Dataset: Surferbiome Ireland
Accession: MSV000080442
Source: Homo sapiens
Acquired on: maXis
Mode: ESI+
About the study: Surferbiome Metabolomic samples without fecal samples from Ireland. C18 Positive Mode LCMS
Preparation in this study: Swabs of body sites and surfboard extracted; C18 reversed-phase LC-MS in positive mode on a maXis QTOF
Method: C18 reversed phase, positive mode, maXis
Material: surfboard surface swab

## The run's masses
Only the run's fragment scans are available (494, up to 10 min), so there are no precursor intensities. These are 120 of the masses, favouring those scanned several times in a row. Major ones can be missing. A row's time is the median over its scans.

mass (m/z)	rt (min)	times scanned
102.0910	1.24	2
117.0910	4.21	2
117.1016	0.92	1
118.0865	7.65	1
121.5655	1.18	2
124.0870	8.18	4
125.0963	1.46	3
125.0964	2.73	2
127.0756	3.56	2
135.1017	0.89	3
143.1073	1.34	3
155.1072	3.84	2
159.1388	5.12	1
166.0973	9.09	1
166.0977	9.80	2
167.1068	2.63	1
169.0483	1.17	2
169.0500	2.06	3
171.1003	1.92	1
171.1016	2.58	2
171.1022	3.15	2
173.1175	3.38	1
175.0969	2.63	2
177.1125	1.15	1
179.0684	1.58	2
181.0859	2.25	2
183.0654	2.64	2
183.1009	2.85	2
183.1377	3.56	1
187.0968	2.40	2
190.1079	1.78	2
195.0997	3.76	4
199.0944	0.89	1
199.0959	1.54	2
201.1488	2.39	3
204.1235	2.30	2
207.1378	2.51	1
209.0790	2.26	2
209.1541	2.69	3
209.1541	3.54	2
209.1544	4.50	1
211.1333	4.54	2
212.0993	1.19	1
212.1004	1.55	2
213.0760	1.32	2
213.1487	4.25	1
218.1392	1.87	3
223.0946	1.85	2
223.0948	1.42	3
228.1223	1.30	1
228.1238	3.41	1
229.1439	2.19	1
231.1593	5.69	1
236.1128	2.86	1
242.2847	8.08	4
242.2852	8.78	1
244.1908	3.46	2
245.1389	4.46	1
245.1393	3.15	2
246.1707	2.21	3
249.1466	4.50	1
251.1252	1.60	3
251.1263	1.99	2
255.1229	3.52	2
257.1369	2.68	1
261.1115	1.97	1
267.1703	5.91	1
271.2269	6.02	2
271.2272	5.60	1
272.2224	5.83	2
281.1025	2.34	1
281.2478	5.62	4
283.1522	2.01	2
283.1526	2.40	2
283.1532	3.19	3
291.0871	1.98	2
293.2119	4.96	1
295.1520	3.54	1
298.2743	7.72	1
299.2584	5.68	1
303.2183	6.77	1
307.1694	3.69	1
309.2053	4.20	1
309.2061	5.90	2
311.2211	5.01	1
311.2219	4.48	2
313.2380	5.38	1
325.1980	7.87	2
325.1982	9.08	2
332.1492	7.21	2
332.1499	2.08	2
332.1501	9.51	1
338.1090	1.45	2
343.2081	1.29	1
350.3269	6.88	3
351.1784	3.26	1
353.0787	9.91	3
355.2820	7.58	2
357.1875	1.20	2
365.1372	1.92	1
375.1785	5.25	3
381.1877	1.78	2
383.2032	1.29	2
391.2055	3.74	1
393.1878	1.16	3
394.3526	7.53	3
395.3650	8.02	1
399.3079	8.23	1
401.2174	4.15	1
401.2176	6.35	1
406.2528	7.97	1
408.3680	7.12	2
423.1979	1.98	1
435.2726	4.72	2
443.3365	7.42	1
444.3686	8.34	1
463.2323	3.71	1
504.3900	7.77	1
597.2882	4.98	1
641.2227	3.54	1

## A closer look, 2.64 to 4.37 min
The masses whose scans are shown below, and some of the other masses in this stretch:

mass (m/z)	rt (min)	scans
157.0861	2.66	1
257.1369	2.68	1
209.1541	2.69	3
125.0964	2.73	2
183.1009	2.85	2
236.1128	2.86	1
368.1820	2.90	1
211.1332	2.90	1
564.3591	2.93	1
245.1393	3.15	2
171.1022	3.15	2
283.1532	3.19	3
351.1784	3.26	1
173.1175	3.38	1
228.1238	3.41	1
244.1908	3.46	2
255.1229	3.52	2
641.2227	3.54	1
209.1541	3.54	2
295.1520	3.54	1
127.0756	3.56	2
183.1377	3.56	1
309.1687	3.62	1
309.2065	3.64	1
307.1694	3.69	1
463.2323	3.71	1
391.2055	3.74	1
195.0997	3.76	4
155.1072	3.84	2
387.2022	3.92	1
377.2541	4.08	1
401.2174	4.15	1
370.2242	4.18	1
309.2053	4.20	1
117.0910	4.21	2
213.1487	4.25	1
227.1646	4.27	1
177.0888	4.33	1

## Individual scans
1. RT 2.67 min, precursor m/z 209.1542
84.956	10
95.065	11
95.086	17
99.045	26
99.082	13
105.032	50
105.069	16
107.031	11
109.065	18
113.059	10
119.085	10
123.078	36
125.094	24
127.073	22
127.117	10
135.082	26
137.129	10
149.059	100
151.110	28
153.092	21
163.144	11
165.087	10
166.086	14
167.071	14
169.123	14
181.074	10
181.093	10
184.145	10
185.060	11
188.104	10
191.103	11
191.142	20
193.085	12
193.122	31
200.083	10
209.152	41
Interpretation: Precursor loses H2O to 191.142, C4H8 to 153.092. Assigned ions: 193.122 C12H17O2+, 99.045 C5H7O2+. Ion formula C13H21O2+; adduct and structure open.

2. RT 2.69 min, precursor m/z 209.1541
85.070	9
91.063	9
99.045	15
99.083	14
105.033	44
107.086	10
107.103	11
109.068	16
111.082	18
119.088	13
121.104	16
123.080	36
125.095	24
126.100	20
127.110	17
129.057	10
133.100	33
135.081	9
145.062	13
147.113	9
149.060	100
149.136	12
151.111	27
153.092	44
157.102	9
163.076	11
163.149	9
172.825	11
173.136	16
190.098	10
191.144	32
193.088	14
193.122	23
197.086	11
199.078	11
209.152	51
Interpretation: Precursor loses H2O to 191.144. Ion formula C13H21O2+; adduct and structure open. This scan alone may not settle the call.

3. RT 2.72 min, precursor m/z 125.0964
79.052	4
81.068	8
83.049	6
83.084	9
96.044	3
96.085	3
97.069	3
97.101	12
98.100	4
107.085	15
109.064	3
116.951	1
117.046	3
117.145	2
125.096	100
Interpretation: Precursor loses H2O to 107.085, CO to 97.101, C3H6 to 83.049. Ion formula C8H13O+; adduct and structure open. This scan alone may not settle the call.

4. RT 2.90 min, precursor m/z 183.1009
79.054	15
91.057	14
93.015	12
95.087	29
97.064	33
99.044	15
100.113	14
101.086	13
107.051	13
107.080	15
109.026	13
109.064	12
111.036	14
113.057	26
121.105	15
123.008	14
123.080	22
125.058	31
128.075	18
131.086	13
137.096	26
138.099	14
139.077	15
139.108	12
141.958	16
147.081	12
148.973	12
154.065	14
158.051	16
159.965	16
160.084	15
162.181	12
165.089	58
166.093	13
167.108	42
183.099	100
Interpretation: Precursor loses CH2O2 to 137.096, C2H4O2 to 123.080. By mass alone: 131.086 C10H11+, 79.054 C6H7+.

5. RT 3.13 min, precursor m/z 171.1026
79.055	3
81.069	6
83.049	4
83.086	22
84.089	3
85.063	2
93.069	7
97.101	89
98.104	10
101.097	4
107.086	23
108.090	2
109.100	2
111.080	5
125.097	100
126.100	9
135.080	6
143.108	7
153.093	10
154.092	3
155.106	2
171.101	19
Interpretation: Ion formula C9H15O3+; adduct and structure open. Estimated probability 1.00.

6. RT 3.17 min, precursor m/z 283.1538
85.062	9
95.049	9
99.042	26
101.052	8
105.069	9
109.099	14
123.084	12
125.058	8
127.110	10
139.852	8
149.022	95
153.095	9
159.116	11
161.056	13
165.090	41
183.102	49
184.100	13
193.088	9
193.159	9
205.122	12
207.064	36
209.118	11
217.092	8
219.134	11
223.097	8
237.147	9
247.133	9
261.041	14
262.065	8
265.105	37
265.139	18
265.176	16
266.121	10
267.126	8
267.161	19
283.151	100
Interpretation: Precursor loses 2 H2O to 247.133. By mass alone: 105.069 C8H9+. Ranked ion formulas (unconfirmed): C15H23O5+, score 0.79. If right, neutral C15H22O5, [M+H]+.

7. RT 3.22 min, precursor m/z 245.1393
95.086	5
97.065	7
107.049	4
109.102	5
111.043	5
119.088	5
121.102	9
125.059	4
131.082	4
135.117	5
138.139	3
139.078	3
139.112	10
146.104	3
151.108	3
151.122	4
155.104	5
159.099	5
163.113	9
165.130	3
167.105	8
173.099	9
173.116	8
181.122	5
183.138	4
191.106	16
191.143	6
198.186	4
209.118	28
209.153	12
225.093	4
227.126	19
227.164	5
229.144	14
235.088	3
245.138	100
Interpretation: Precursor loses 2 H2O to 209.118, CH2O2 + H2O to 181.122. Assigned ions: 227.126 C12H19O4+, 209.118 C12H17O3+. Tentative composition C12H21O5+.

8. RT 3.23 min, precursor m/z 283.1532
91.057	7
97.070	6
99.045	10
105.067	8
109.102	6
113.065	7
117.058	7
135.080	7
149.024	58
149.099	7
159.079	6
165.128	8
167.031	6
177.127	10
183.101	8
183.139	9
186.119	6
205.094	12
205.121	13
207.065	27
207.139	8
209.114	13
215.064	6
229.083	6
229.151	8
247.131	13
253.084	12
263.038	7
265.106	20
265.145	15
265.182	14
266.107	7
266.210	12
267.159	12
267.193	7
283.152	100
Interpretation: Precursor loses 2 H2O to 247.131. Tentative composition C15H23O5+. This scan alone may not settle the call.

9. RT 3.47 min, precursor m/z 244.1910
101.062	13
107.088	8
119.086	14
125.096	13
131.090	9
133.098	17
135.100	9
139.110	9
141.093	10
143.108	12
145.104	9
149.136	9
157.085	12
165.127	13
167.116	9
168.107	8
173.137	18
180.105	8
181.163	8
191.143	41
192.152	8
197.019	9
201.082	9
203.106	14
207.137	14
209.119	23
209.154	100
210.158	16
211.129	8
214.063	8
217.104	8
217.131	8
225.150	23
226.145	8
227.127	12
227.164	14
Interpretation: Ion formula C13H26NO3+; adduct and structure open. Estimated probability 0.98.

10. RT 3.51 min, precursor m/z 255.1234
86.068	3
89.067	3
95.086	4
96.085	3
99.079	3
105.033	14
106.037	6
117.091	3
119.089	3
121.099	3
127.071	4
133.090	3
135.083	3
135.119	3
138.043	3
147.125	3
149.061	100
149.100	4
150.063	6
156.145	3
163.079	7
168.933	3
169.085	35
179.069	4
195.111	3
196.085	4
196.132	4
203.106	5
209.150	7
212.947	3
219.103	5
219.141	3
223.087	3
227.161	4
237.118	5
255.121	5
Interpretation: Likely formula C13H18O5 ([M+H]+, ion C13H19O5+). Estimated probability 0.79.

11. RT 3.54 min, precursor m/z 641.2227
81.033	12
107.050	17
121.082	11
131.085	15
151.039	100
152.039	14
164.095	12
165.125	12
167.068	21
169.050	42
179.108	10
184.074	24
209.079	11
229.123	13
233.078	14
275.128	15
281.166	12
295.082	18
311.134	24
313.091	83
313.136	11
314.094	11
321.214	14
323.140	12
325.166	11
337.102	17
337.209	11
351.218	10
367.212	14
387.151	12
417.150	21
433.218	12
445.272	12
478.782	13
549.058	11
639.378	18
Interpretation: By mass alone: 131.085 C10H11+, 107.050 C7H7O+.

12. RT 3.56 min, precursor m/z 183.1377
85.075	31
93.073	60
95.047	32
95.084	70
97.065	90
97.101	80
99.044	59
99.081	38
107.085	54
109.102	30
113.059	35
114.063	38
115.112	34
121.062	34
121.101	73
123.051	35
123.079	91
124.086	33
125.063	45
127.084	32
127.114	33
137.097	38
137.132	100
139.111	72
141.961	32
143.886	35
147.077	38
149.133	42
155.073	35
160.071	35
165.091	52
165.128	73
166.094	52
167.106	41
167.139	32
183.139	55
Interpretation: Precursor loses CH2O2 to 137.132, C2H6O to 137.097. Peaks explained: 137.132 C10H17+, 97.065 C6H9O+. Likely formula C11H18O2 ([M+H]+, ion C11H19O2+).

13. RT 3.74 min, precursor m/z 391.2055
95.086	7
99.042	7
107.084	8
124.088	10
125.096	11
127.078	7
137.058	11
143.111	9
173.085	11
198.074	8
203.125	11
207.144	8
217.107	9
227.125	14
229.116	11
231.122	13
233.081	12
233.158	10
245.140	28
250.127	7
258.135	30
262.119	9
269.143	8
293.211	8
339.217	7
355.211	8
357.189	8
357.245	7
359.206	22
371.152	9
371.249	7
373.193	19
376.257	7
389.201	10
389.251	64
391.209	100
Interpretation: Precursor loses H2O to 373.193. By mass alone: 95.086 C7H11+.

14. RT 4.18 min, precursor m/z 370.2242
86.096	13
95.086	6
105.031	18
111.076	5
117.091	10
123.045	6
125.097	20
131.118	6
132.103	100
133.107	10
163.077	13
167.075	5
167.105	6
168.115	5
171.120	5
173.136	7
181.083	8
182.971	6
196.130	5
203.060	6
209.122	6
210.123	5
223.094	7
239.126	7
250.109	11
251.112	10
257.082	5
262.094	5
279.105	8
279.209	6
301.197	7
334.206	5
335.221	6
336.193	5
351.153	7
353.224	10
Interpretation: Tentative composition C19H32NO6+. Estimated probability 0.54.

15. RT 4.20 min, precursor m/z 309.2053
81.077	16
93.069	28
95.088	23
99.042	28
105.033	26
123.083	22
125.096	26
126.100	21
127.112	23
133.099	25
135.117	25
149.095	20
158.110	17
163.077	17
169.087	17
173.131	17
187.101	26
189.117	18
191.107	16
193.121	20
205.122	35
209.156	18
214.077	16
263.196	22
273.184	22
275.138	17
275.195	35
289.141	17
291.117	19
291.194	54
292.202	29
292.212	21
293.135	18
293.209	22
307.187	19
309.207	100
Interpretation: Precursor loses H2O to 291.194, 2 H2O to 273.184. Tentative composition C18H29O4+. This scan alone may not settle the call.

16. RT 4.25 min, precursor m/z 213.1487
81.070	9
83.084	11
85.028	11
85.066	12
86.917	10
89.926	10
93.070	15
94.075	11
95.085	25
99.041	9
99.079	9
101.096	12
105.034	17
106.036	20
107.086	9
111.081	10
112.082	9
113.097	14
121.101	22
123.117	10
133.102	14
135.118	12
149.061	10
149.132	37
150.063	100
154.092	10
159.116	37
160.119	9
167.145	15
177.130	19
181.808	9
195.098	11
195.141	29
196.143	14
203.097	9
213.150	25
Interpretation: Precursor loses 3 H2O to 159.116, CH2O2 + H2O to 149.132. Ion formula C12H21O3+; adduct and structure open.

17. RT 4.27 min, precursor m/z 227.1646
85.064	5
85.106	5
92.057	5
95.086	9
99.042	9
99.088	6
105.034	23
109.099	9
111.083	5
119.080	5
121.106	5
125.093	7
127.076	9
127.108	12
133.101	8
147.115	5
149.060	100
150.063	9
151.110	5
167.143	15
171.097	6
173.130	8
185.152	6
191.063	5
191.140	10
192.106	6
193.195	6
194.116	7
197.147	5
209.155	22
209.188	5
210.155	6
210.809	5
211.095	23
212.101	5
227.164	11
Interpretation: Precursor loses C2H4O2 to 167.143. Ion formula C13H23O3+; adduct and structure open. This scan alone may not settle the call. Some main peaks are unassigned, so the spectrum may be mixed.

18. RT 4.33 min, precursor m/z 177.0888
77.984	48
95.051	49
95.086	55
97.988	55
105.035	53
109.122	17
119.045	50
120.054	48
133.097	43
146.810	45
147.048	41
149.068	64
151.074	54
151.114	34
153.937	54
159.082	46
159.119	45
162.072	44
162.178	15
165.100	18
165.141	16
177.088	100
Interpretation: Ion formula C9H14NaO2+; adduct and structure open. This ion alone may not settle the call.

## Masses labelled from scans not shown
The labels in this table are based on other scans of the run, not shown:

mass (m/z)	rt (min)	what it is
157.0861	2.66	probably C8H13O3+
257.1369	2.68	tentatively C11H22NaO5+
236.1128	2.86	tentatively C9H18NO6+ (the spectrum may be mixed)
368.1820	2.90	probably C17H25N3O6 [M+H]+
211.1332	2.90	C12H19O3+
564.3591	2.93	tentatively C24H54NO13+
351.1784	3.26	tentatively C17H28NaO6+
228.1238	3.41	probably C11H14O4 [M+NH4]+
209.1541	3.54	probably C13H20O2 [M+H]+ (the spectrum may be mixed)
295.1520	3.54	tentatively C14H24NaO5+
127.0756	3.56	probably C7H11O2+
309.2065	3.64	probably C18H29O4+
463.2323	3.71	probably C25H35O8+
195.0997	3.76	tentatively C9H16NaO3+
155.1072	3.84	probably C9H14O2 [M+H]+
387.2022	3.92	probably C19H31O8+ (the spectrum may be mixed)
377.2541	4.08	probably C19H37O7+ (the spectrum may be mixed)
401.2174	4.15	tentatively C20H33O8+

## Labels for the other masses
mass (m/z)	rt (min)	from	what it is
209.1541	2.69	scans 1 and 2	probably C13H21O2+
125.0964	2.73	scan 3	probably C8H13O+
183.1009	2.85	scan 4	unknown
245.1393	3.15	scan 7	tentatively C12H21O5+
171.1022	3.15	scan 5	C9H15O3+
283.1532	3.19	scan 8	tentatively C15H23O5+
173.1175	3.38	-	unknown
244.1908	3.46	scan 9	C13H26NO3+
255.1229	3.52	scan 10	probably C13H18O5 [M+H]+
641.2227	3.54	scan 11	unknown
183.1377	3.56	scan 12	probably C11H18O2 [M+H]+
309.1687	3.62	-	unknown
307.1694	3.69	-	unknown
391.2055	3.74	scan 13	unknown
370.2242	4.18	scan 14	tentatively C19H32NO6+
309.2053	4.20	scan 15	tentatively C18H29O4+
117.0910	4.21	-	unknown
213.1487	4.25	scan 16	probably C12H21O3+
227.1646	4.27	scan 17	probably C13H23O3+ (the spectrum may be mixed)
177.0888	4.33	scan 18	probably C9H14NaO2+